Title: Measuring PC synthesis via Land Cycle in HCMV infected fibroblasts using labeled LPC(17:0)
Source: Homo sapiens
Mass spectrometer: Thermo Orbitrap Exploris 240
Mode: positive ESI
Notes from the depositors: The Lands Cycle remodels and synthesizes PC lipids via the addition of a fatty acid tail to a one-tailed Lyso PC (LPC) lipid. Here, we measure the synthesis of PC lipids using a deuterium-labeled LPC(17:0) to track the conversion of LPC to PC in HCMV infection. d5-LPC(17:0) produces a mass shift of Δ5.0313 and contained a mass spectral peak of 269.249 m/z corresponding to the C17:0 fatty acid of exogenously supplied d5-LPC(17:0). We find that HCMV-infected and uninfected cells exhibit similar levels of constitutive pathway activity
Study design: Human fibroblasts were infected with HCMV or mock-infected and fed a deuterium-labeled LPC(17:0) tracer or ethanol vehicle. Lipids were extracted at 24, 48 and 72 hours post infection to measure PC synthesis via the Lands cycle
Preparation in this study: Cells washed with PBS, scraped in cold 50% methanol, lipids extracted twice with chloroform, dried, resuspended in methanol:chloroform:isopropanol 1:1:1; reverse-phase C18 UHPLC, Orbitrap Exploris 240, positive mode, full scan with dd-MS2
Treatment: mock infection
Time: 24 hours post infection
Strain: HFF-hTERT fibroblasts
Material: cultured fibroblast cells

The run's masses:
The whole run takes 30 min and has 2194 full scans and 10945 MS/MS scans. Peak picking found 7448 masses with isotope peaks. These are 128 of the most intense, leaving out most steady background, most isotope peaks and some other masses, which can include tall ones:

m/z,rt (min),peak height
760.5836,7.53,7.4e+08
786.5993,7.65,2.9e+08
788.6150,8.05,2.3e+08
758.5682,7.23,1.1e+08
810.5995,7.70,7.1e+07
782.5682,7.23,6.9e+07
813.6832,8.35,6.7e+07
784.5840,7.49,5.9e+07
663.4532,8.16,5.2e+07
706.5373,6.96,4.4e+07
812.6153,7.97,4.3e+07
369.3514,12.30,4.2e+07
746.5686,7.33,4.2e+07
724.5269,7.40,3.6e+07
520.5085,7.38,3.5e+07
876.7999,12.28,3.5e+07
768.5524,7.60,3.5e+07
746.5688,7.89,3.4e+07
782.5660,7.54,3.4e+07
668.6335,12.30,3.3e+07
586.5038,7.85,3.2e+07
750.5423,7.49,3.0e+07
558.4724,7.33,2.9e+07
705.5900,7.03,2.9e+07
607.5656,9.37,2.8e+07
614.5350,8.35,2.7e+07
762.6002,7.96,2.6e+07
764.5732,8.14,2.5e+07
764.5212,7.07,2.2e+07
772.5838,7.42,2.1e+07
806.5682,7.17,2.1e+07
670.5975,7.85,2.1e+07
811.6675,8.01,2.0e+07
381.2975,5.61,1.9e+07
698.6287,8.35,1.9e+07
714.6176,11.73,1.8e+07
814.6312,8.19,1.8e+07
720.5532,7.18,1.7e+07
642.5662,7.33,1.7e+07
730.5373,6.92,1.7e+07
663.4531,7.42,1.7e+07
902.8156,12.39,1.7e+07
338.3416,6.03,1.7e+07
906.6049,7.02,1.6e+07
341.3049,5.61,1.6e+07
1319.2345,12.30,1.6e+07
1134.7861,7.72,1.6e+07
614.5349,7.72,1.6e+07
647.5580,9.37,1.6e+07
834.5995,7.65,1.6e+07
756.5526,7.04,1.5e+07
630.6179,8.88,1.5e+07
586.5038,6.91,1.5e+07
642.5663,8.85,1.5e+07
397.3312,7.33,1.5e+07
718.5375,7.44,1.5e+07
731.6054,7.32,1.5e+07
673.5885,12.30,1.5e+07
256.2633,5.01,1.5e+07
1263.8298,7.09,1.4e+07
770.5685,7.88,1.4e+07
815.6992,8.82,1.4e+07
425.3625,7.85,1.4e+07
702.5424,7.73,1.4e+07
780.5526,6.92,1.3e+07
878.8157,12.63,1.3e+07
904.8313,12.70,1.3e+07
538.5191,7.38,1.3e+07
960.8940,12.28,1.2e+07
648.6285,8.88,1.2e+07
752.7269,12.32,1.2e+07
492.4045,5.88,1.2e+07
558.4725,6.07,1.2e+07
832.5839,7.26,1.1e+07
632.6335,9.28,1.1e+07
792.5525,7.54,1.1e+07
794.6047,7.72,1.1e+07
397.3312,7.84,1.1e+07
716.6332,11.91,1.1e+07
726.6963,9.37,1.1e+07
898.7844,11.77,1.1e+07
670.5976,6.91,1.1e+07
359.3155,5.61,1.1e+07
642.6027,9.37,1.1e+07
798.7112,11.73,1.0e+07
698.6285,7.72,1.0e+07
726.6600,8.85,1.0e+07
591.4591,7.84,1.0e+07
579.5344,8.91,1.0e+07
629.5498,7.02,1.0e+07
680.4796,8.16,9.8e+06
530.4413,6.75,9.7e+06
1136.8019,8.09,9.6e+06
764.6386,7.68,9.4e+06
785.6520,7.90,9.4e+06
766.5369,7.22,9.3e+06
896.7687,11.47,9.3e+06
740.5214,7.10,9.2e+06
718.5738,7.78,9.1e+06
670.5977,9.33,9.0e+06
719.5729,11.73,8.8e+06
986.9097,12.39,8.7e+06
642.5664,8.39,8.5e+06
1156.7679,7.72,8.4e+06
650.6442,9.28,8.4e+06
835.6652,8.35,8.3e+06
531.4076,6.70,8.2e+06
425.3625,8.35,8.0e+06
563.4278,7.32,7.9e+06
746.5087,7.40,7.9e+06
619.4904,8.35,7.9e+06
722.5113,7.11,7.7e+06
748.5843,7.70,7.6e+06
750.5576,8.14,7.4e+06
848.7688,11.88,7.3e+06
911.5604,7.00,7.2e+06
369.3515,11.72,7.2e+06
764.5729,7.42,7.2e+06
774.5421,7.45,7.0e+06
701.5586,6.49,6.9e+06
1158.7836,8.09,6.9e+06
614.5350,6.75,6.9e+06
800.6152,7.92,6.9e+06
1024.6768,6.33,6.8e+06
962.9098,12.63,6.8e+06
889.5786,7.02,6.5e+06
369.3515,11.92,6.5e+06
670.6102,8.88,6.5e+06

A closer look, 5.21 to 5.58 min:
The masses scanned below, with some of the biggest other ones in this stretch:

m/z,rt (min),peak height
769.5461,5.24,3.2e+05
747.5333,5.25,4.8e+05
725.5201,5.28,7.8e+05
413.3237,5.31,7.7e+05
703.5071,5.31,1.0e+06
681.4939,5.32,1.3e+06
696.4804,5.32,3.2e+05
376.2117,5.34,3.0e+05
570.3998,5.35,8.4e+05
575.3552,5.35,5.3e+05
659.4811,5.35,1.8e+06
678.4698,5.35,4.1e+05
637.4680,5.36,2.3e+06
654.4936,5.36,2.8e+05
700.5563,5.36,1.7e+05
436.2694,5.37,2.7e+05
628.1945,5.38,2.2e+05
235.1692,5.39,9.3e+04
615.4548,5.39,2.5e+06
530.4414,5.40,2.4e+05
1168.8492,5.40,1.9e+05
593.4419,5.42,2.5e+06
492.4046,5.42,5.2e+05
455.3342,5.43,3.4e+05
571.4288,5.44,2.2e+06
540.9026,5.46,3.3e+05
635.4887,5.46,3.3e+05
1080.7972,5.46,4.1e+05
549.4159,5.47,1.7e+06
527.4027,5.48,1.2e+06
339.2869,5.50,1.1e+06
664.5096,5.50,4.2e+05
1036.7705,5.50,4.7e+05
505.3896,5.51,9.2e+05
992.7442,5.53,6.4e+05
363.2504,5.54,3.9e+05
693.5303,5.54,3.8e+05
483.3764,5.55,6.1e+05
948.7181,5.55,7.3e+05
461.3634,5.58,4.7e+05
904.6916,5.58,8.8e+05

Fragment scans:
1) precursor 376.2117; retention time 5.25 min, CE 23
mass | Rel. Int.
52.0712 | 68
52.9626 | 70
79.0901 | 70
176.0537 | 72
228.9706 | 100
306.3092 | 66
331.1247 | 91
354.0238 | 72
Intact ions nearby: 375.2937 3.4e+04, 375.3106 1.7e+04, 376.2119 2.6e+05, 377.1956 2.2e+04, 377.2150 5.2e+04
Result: Tentative composition C21H30NO5+. A better scan would help confirm this. Much of the strong signal is not assigned to this ion.

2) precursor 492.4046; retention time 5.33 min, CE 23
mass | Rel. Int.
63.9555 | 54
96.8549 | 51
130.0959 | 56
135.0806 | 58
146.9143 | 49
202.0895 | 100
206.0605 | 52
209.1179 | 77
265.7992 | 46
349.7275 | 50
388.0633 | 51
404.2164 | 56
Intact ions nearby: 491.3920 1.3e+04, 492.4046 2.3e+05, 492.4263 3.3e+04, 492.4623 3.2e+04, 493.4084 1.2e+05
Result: Tentative composition C30H54NO4+. A better scan would help confirm this. Much of the strong signal is not assigned to this ion.

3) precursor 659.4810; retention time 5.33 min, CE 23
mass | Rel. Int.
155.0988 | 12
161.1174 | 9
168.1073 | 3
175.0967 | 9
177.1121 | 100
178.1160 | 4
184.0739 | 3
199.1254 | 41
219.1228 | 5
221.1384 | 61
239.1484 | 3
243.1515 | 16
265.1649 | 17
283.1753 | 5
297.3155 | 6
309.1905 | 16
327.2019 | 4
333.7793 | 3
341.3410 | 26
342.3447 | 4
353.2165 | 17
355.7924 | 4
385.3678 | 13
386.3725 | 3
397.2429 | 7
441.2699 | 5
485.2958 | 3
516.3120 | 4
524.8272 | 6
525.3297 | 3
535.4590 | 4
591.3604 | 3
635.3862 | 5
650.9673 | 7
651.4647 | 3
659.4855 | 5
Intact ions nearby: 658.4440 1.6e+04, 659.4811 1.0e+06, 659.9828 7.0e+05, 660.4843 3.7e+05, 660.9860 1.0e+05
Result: Reads as multiply charged ion. Another ion of the same compound would help confirm this. (p = 0.90)

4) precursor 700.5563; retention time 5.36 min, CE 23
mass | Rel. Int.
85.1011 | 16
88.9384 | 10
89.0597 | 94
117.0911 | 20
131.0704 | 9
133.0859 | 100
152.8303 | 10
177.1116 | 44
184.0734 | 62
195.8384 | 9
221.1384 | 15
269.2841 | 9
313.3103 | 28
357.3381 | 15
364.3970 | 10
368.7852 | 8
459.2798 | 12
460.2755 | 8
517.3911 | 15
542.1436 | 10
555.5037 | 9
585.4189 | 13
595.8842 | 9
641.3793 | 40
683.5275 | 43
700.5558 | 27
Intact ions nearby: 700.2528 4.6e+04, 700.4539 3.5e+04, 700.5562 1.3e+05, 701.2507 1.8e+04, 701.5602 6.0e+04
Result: Unknown.

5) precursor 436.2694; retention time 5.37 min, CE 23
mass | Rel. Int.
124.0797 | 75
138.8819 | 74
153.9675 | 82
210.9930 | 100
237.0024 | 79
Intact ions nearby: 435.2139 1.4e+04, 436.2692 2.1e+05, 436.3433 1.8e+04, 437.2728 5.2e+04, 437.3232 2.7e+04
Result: Tentative composition C24H38NO6+. A better scan would help confirm this. Much of the strong signal is not assigned to this ion.

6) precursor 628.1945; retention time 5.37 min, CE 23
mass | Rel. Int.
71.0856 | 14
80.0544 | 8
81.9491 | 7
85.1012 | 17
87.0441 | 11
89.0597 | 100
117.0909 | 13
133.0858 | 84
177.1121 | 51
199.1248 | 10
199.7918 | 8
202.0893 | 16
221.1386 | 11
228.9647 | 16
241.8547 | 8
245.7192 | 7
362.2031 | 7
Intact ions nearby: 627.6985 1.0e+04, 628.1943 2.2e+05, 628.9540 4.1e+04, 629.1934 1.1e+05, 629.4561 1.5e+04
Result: No confident match or formula.

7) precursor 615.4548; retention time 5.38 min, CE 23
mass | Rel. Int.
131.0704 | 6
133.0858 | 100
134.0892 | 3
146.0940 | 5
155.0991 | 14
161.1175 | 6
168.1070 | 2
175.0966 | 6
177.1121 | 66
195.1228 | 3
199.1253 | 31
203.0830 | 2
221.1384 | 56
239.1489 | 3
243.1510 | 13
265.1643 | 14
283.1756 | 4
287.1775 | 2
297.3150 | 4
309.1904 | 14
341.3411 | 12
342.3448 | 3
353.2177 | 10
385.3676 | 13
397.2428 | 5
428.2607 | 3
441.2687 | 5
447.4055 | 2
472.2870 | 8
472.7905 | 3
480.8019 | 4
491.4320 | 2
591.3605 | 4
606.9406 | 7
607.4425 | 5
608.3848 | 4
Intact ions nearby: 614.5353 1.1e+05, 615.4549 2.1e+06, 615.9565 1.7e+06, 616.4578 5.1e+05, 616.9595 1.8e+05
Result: Reads as multiply charged ion. Another ion of the same compound would help confirm this. (p = 0.90)

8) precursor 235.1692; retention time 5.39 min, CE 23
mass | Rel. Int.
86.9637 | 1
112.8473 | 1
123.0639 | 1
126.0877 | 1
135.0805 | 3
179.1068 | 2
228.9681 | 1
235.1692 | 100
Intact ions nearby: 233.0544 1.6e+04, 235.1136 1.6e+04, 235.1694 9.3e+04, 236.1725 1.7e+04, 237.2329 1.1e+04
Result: Mass differences fit C4H8 to 179.1068. Likely formula C15H22O2 ([M+H]+, ion C15H23O2+). A better scan would help confirm this. (p = 0.79).
Possible structures for C15H22O2 [M+H]+ (probability): 3,5-Ditert-butyl-4-hydroxybenzaldehyde, CC(C)(C)c1cc(C=O)cc(C(C)(C)C)c1O: 0.21 | not listed: 0.79

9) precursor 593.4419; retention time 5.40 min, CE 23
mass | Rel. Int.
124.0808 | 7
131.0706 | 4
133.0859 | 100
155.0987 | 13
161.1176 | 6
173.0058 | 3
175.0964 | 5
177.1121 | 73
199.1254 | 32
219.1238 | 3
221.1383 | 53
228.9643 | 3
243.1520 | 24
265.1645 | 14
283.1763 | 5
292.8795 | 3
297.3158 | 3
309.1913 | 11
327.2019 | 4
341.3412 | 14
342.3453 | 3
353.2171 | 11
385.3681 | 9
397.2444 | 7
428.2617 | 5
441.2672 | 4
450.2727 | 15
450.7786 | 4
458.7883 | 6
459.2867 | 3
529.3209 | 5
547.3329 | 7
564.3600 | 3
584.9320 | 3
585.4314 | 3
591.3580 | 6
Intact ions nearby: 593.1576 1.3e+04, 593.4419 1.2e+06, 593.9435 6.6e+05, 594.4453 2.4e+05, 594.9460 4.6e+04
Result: Reads as multiply charged ion. Another ion of the same compound would help confirm this. (p = 0.90)

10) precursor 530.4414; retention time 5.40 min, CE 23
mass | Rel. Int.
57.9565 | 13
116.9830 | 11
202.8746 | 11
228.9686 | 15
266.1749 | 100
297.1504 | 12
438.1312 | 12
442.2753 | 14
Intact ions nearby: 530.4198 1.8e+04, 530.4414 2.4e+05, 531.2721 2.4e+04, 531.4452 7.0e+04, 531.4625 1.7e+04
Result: Ion formula C30H60NO6+; adduct and structure open. A better scan would help confirm this. (p = 0.98)

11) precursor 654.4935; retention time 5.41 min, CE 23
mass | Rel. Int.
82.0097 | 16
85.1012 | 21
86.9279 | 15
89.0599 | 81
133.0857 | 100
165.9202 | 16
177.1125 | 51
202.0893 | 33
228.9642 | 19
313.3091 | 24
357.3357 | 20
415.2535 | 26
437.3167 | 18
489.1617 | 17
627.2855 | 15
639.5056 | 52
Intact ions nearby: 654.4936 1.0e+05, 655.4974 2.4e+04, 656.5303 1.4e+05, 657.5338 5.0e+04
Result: Tentative composition C37H68NO8+. (p = 0.79)

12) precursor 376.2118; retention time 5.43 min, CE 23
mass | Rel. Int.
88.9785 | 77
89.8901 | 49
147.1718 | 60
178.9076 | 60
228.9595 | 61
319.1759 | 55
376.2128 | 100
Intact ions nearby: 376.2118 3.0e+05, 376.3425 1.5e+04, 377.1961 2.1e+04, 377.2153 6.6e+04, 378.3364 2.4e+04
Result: Tentative composition C21H30NO5+. Another ion of the same compound would help confirm this. Much of the strong signal is not assigned to this ion.

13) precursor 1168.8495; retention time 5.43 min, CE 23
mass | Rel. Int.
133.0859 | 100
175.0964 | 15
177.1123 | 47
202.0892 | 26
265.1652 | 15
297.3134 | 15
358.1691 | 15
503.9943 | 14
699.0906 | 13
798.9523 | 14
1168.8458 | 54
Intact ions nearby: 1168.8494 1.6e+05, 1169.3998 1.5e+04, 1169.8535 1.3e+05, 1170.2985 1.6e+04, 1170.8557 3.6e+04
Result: Likely formula C58H118O21 ([M+NH4]+, ion C58H122NO21+). (p = 0.74).
Possible structures for C58H118O21 [M+NH4]+ (probability): CCCCCCCCCCCCCCCCCCOCCOCCOCCOCCOCCOCCOCCOCCOCCOCCOCCOCCOCCOCCOCCOCCOCCOCCOCCOCCO: 0.46 | not listed: 0.54

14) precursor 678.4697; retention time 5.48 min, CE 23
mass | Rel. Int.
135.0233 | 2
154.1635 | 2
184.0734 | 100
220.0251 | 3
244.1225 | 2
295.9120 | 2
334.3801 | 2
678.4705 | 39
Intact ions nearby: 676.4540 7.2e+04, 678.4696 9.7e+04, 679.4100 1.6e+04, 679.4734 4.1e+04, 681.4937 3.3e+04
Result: Tentative composition C35H69NO9P+. (p = 0.58)

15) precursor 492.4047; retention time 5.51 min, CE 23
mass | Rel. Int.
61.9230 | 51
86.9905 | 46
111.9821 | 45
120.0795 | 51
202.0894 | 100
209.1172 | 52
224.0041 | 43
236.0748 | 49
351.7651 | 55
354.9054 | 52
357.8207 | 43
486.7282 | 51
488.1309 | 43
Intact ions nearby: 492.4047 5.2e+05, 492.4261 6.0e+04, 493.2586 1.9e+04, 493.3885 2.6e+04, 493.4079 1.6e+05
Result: Tentative composition C30H54NO4+. A better scan would help confirm this. Much of the strong signal is not assigned to this ion.

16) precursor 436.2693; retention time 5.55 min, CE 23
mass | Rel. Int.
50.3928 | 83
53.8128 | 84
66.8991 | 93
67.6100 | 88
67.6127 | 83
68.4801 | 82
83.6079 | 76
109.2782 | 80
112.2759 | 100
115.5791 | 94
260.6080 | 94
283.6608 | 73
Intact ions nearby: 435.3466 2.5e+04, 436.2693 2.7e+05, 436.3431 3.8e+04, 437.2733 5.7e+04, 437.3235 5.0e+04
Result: Tentative composition C24H38NO6+. A better scan would help confirm this.

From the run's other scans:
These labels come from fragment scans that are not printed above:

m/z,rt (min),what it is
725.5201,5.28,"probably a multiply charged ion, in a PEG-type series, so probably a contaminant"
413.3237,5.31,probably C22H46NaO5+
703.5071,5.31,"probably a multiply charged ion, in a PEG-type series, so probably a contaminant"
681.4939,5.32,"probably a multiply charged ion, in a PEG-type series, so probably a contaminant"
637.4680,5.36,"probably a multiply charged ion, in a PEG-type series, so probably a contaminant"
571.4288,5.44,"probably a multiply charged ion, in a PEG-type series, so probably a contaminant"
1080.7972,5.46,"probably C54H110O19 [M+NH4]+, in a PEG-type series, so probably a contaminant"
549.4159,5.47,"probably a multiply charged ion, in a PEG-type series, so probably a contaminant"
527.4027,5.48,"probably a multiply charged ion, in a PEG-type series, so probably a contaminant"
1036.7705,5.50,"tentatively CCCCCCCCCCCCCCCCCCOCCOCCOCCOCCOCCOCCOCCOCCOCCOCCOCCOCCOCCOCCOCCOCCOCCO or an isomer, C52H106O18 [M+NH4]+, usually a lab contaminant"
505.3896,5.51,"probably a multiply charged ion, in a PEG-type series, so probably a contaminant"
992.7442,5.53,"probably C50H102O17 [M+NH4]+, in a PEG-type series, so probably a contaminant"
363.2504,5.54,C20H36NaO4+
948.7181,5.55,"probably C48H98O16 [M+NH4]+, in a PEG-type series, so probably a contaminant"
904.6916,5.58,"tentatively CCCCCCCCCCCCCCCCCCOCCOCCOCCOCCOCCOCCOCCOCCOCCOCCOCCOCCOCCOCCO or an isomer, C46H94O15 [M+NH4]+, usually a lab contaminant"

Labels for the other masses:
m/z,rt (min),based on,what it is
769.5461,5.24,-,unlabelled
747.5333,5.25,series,"likely a PEG-type polymer or detergent, one of a series with steps of C2H4O"
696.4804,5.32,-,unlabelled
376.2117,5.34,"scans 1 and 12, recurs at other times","tentatively C21H30NO5+ (the spectrum may be mixed) (perhaps background, or a peak's tail)"
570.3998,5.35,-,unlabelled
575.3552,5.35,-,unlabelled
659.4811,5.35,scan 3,"probably a multiply charged ion, in a PEG-type series, so probably a contaminant"
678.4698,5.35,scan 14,tentatively C35H69NO9P+
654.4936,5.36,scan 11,tentatively C37H68NO8+
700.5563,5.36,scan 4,unlabelled
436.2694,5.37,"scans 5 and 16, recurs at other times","tentatively C24H38NO6+ (the spectrum may be mixed) (perhaps background, or a peak's tail)"
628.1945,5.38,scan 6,unlabelled
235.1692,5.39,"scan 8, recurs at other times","probably C15H22O2 [M+H]+ (perhaps background, or a peak's tail)"
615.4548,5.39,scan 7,"probably a multiply charged ion, in a PEG-type series, so probably a contaminant"
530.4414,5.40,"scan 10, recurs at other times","probably C30H60NO6+ (perhaps background, or a peak's tail)"
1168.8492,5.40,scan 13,probably C58H118O21 [M+NH4]+
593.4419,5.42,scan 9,"probably a multiply charged ion, in a PEG-type series, so probably a contaminant"
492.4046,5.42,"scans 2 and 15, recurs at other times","tentatively C30H54NO4+ (the spectrum may be mixed) (perhaps background, or a peak's tail)"
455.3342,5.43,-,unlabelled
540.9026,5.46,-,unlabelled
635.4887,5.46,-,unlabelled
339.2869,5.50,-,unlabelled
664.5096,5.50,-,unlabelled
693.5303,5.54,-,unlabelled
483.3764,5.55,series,"likely a PEG-type polymer or detergent, one of a series with steps of C2H4O"
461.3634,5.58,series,"likely a PEG-type polymer or detergent, one of a series with steps of C2H4O"